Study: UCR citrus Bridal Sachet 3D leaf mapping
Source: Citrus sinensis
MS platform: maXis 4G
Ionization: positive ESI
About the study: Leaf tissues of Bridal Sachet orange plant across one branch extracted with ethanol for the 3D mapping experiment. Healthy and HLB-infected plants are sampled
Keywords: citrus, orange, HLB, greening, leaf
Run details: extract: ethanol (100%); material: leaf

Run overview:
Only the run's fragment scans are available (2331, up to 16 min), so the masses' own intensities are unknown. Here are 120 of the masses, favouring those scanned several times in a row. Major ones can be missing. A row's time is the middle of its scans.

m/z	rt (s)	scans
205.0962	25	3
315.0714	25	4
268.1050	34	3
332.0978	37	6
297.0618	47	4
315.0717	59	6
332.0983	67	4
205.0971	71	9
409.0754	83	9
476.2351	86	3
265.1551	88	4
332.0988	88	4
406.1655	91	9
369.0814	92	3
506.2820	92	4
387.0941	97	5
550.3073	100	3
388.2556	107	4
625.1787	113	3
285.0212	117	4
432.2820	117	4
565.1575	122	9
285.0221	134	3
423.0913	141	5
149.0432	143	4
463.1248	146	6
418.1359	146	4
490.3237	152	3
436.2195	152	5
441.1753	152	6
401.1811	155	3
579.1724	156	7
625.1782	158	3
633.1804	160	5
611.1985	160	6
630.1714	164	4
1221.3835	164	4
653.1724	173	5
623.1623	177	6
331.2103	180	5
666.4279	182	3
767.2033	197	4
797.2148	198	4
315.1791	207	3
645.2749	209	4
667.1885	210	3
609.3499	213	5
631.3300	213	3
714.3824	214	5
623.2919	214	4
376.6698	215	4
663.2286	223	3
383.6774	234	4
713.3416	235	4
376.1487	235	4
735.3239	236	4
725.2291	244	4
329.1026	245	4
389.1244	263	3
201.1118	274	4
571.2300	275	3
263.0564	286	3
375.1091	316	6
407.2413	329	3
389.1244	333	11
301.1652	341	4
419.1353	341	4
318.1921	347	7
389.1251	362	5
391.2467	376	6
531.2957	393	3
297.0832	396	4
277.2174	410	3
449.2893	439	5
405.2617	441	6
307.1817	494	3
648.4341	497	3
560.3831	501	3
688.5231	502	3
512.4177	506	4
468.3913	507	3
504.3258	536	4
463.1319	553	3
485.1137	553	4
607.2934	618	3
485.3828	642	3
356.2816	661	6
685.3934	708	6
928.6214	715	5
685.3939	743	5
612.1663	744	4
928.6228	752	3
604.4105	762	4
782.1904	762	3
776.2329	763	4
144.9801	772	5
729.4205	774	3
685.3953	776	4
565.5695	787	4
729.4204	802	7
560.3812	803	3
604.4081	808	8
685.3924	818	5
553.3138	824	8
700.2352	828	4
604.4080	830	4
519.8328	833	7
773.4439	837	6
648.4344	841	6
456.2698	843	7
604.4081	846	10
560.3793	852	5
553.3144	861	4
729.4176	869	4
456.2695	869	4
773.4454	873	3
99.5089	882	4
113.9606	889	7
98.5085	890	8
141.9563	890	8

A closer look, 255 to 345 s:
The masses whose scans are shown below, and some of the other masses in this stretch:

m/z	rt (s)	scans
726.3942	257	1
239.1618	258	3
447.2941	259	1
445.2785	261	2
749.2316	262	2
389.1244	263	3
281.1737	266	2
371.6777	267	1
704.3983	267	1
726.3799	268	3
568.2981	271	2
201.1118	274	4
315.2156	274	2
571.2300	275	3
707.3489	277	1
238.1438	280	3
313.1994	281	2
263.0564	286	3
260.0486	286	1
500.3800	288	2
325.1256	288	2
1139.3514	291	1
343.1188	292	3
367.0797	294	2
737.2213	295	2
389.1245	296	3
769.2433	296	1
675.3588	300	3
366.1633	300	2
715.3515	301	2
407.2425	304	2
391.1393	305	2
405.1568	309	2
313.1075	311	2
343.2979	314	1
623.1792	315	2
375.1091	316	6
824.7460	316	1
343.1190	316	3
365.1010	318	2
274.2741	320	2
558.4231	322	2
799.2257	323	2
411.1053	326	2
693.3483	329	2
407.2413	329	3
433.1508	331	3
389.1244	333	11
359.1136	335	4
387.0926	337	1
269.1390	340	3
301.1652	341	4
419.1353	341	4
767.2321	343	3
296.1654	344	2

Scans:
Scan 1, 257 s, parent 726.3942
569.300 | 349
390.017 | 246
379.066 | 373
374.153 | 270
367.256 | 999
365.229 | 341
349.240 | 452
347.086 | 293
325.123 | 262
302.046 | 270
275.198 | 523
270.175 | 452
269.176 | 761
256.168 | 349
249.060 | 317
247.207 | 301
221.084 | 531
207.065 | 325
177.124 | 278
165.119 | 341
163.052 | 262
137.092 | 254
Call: Peaks explained: 247.207 C14H28FO2+, 165.119 C7H15F2N2+, 137.092 C4H13N2O3+. Formula only (level 4): C41H49F2N7O3, [M+H]+.

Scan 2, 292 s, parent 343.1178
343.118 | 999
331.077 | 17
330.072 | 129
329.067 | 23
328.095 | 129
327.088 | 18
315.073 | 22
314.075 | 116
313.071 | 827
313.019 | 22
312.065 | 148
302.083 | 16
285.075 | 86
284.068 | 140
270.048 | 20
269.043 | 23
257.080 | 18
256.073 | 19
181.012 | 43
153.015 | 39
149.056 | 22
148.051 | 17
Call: Assigned product ions: 313.071 C17H13O6+, 285.075 C16H13O5+. Formula C19H18O6, ion [M+H]+. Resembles 6-Demethoxytangeretin (COc1ccc(-c2cc(=O)c3c(OC)cc(OC)c(OC)c3o2)cc1) but not peak for peak; possibly an isomer. Class: Flavonoids.

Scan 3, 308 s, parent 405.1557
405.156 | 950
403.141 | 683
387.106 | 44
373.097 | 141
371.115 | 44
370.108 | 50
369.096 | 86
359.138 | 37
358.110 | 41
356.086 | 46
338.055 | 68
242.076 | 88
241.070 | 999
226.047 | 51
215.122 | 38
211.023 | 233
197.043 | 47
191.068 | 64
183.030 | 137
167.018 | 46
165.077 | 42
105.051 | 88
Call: Fragments: 241.070 C11H13O6+, 211.023 C9H7O6+. Ion C21H25O8+, likely [M+H]+ of C21H24O8; structure open.
Candidates for C21H24O8 [M+H]+, with the chance of each:
- Citromitin, COc1ccc(C2CC(=O)c3c(OC)c(OC)c(OC)c(OC)c3O2)cc1OC (44%)
- COc1c(C)cc(C2CC(=O)c3c(OC)c(OC)c(OC)c(OC)c3O2)cc1O (8%)
- none of these (48%)

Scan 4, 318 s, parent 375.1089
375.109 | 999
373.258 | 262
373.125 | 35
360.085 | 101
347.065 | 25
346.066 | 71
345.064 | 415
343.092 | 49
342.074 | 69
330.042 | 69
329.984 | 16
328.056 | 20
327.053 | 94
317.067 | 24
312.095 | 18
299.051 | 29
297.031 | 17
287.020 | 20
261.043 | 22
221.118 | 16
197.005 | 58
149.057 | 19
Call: Ion formula C19H19O8+; adduct and structure open. This scan alone may not settle the call.

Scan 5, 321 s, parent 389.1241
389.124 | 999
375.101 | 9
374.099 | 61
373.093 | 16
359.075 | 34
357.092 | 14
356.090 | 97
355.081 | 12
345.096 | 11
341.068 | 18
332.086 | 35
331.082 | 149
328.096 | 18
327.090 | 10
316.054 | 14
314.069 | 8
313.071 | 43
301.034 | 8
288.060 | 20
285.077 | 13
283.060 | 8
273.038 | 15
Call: Tentative: Artemetin (C20H20O8, [M+H]+), COc1ccc(-c2oc3cc(OC)c(OC)c(O)c3c(=O)c2OC)cc1OC, or a close isomer. (Flavonoids)

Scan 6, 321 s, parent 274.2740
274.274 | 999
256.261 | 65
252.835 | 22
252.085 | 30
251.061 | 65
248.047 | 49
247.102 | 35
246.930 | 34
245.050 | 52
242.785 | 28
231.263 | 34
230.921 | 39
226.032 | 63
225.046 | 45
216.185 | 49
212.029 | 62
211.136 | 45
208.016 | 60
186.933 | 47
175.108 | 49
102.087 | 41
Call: Losses from the precursor: H2O to 256.261. Ion formula probably C16H36NO2+.

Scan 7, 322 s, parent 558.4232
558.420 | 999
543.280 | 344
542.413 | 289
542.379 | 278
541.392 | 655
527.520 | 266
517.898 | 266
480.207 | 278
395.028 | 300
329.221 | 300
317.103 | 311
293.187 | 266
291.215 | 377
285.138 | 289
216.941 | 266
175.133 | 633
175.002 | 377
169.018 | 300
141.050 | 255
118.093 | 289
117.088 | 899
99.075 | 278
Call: Losses from the precursor: NH3 to 541.392. Ion formula C27H60NO10+; adduct and structure open. This scan alone may not settle the call. Some main peaks are unassigned, so the spectrum may be mixed.

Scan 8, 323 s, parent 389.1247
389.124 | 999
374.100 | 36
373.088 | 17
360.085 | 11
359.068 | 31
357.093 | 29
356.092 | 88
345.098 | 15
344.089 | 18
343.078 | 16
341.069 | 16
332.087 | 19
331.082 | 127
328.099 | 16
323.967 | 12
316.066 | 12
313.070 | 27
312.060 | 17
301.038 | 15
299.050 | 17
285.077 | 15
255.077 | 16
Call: Fragments: 373.088 C19H17O8+, 343.078 C18H15O7+, 331.082 C17H15O7+, 313.070 C17H13O6+. Likely Artemetin, COc1ccc(-c2oc3cc(OC)c(OC)c(O)c3c(=O)c2OC)cc1OC or a close isomer (C20H20O8, [M+H]+). Likely class: Flavonoids.
Candidates for C20H20O8 [M+H]+, with the chance of each:
- Artemetin, COc1ccc(-c2oc3cc(OC)c(OC)c(O)c3c(=O)c2OC)cc1OC (35%)
- COc1cc(OC)cc(-c2oc3cc(OC)c(O)c(OC)c3c(=O)c2OC)c1 (7%)
- COc1cc2oc(-c3ccc(OC)c(OC)c3O)c(OC)c(=O)c2cc1OC (4%)
- Marionol, COc1ccc(-c2oc3cc(OC)c(OC)c(OC)c3c(=O)c2O)cc1OC (3%)
- Grantiodin, COc1ccc(OC)c(-c2oc3cc(OC)c(OC)c(O)c3c(=O)c2OC)c1 (3%)
- none of these (48%)

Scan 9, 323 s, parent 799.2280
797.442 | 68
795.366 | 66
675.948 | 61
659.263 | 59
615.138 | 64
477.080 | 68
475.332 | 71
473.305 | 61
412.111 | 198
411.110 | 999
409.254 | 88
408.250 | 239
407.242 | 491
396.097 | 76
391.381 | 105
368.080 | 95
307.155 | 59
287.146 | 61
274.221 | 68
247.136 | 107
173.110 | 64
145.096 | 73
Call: Ion formula C40H40NaO16+; adduct and structure open. This scan alone may not settle the call.

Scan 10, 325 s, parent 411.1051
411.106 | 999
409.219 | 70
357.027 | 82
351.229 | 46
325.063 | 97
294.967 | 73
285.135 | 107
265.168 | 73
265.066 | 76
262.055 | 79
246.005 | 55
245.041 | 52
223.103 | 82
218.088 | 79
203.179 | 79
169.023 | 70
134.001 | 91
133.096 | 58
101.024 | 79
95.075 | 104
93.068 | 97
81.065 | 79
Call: Ion formula probably C20H20NaO8+. This scan alone may not settle the call.

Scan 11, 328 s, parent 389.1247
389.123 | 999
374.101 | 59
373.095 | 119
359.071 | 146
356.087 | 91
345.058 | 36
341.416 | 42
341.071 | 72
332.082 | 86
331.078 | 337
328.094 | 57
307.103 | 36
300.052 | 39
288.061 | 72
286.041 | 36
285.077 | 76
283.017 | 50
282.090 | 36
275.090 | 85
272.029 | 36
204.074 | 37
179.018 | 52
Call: Fragments: 359.071 C18H15O8+, 331.078 C17H15O7+, 285.077 C16H13O5+, 275.090 C15H15O5+. Ion C20H21O8+, likely [M+H]+ of C20H20O8; structure open. Likely class: Flavonoids.

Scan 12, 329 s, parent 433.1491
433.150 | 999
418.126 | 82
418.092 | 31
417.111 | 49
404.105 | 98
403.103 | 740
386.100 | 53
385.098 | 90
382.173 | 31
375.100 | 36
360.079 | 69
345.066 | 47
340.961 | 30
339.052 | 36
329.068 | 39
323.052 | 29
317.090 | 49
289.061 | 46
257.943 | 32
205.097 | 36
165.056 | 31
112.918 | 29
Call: Ion C22H25O9+, likely [M+H]+ of C22H24O9; structure open. Likely class: Flavonoids.
Candidates for C22H24O9 [M+H]+, with the chance of each:
- Agecorynin C, COc1cc(OC)c(-c2cc(=O)c3c(OC)c(OC)c(OC)c(OC)c3o2)cc1OC (10%)
- 2-(3,5-dimethoxyphenyl)-3,5,6,7,8-pentamethoxychromen-4-one, COc1cc(OC)cc(-c2oc3c(OC)c(OC)c(OC)c(OC)c3c(=O)c2OC)c1 (4%)
- none of these (86%)

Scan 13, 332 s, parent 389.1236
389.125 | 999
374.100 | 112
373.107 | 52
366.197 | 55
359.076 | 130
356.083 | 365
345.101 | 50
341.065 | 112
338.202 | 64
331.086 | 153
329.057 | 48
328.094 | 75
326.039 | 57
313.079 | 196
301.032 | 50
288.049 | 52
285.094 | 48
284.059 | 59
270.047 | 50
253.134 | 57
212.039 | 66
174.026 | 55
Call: Ion formula C20H21O8+; adduct and structure open. This scan alone may not settle the call.

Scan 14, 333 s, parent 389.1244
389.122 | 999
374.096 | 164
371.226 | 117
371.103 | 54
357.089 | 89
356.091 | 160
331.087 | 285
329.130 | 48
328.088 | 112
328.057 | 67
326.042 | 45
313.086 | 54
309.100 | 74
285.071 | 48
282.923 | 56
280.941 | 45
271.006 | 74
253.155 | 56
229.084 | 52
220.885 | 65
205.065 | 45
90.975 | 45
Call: Ion formula probably C20H21O8+. This scan alone may not settle the call.

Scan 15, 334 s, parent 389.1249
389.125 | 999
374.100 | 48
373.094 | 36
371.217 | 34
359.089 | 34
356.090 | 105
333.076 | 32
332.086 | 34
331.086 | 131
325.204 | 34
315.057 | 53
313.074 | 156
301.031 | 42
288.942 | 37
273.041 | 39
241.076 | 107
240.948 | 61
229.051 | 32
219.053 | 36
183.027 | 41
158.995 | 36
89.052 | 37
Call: Ion formula C20H21O8+; adduct and structure open. This scan alone may not settle the call.

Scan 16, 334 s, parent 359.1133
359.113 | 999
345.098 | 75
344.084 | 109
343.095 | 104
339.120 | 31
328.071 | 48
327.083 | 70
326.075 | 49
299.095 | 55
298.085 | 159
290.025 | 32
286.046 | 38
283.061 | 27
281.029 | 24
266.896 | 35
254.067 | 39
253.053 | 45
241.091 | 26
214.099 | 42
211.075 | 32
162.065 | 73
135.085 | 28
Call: Assigned ions: 345.098 C18H17O7+, 327.083 C18H15O6+. Ion C19H19O7+, likely [M+H]+ of C19H18O7; structure open.

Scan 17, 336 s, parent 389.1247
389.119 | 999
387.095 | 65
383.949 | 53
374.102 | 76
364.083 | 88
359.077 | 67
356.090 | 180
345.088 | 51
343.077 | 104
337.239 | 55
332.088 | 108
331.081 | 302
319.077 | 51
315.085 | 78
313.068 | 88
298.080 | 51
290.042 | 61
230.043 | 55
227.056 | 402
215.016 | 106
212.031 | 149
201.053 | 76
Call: Ion formula probably C20H21O8+. This scan alone may not settle the call.

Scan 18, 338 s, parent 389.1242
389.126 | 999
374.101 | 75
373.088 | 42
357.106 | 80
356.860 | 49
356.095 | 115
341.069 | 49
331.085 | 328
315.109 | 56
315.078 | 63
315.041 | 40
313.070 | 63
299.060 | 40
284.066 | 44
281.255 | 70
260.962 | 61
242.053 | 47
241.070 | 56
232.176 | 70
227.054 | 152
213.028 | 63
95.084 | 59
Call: Ion formula C20H21O8+; adduct and structure open. This scan alone may not settle the call.

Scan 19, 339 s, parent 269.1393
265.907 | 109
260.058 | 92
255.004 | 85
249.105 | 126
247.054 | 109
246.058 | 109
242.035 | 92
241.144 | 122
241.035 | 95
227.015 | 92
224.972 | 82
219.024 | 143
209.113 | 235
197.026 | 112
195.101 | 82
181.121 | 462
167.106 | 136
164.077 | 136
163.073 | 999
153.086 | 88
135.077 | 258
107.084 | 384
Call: Losses from the precursor: CO to 241.144. Ion formula C14H21O5+; adduct and structure open. This scan alone may not settle the call. Some main peaks are unassigned, so the spectrum may be mixed.

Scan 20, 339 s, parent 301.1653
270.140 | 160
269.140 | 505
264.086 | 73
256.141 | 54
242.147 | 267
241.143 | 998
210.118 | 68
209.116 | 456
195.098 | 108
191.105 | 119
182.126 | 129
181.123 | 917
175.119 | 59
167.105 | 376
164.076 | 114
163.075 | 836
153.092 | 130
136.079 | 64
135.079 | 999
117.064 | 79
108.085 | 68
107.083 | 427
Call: Fragments: 241.143 C13H21O4+, 181.123 C11H17O2+, 135.079 C9H11O+. Ion C15H25O6+, likely [M+H]+ of C15H24O6; structure open.

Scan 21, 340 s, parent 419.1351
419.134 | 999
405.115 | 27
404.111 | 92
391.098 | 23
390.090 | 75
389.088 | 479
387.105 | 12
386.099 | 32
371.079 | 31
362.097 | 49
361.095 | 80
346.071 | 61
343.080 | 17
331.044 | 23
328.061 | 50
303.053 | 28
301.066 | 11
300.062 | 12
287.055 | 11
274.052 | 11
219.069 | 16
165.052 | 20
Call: Fragment formulas: 389.088 C19H17O9+, 331.044 C16H11O8+. [M+H]+ of C21H22O9; a weak lead is 7-Hydroxy-3,3',4',5,6,8-hexamethoxyflavone, COc1ccc(-c2oc3c(OC)c(O)c(OC)c(OC)c3c(=O)c2OC)cc1OC or something close to it. Likely class: Flavonoids.

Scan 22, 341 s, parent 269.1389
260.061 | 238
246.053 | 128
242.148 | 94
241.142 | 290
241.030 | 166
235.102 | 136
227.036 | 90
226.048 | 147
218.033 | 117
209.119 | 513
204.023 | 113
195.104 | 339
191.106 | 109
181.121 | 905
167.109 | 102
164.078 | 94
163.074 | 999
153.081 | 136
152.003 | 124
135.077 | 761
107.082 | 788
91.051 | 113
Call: Losses from the precursor: CO to 241.142, C2H4O2 to 209.119. Ion formula C14H21O5+; adduct and structure open. This scan alone may not settle the call. Some main peaks are unassigned, so the spectrum may be mixed.

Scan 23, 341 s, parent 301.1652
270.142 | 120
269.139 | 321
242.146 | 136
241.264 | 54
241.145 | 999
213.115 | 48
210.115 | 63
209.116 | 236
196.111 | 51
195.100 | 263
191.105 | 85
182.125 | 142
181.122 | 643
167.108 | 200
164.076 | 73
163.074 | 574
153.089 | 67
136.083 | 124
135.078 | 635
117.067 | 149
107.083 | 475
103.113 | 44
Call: Losses from the precursor: CH4O to 269.139, C2H4O2 to 241.145. Ion C15H25O6+, likely [M+H]+ of C15H24O6; structure open. This scan alone may not settle the call.

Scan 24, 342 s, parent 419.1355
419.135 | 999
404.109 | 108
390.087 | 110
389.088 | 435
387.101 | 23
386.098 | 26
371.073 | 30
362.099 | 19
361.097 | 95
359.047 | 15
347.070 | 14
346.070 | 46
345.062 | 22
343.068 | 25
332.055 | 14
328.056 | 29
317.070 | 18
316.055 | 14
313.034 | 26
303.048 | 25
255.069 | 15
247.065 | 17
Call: [M+H]+ of C21H22O9; a weak lead is 7-Hydroxy-3,3',4',5,6,8-hexamethoxyflavone, COc1ccc(-c2oc3c(OC)c(O)c(OC)c(OC)c3c(=O)c2OC)cc1OC or something close to it. Likely class: Flavonoids.

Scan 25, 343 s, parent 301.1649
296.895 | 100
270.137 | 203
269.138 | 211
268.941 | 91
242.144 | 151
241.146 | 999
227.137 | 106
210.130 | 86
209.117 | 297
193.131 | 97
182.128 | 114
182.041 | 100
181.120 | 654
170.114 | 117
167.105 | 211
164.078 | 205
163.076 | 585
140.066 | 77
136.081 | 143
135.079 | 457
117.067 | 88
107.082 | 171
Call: Losses from the precursor: CH4O to 269.138. Ion C15H25O6+, likely [M+H]+ of C15H24O6; structure open. This scan alone may not settle the call.

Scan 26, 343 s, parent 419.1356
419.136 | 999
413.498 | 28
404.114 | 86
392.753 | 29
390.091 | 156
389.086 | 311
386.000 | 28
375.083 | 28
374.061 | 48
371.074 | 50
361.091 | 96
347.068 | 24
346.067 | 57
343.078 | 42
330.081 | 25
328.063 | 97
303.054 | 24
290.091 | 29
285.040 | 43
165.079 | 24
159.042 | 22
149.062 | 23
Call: [M+H]+ of C21H22O9; a weak lead is COc1ccc(-c2oc3c(OC)c(OC)c(OC)c(O)c3c(=O)c2OC)cc1OC or something close to it. Likely class: Flavonoids.

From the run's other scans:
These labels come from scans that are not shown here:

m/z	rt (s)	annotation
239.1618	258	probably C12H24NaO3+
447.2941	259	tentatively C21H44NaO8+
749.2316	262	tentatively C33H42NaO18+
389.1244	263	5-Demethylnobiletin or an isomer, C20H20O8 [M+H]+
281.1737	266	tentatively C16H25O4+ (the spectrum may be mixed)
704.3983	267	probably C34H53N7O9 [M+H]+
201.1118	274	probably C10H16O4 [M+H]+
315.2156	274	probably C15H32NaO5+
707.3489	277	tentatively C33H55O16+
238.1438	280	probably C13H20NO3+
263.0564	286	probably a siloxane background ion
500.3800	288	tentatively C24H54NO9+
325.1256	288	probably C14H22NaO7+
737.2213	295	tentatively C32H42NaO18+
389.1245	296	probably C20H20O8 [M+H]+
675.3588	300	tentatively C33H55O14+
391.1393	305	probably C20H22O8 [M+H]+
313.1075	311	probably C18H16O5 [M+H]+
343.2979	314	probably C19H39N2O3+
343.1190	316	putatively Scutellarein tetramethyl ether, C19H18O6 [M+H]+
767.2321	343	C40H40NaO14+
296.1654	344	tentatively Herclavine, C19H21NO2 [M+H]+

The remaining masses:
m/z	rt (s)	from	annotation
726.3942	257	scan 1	probably C41H49F2N7O3 [M+H]+
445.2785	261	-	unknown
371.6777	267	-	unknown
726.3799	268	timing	probably [M+Na]+ of the molecule that gives 704.3983 (C34H53N7O9)
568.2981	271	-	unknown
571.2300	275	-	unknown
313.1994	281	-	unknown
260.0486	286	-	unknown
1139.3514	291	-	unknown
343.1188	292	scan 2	tentatively 6-Demethoxytangeretin or an isomer, C19H18O6 [M+H]+
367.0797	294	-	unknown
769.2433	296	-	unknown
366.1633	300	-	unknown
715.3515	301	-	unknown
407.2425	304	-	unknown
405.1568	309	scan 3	probably C21H24O8 [M+H]+
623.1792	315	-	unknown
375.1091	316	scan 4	probably C19H19O8+
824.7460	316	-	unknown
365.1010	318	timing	probably [M+Na]+ of the molecule that gives 343.1190 (putatively Scutellarein tetramethyl ether)
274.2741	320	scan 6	tentatively C16H36NO2+
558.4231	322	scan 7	probably C27H60NO10+ (the spectrum may be mixed)
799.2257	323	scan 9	probably C40H40NaO16+
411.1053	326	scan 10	tentatively C20H20NaO8+
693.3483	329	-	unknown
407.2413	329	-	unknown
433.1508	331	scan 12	probably C22H24O9 [M+H]+
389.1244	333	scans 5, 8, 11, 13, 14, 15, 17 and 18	likely Artemetin or an isomer, C20H20O8 [M+H]+
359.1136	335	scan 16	probably C19H18O7 [M+H]+
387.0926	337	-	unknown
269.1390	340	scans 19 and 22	probably C14H21O5+ (the spectrum may be mixed)
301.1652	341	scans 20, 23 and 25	probably C15H24O6 [M+H]+
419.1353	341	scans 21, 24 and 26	tentatively 7-Hydroxy-3,3',4',5,6,8-hexamethoxyflavone or an isomer, C21H22O9 [M+H]+

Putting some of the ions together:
- At 267 s, 2 masses probably come from one molecule, C34H53N7O9: 704.3983 [M+H]+ and 726.3799 [M+Na]+.
- At 316 s, 2 masses probably come from one molecule, putatively Scutellarein tetramethyl ether (C19H18O6): 343.1190 [M+H]+ and 365.1010 [M+Na]+.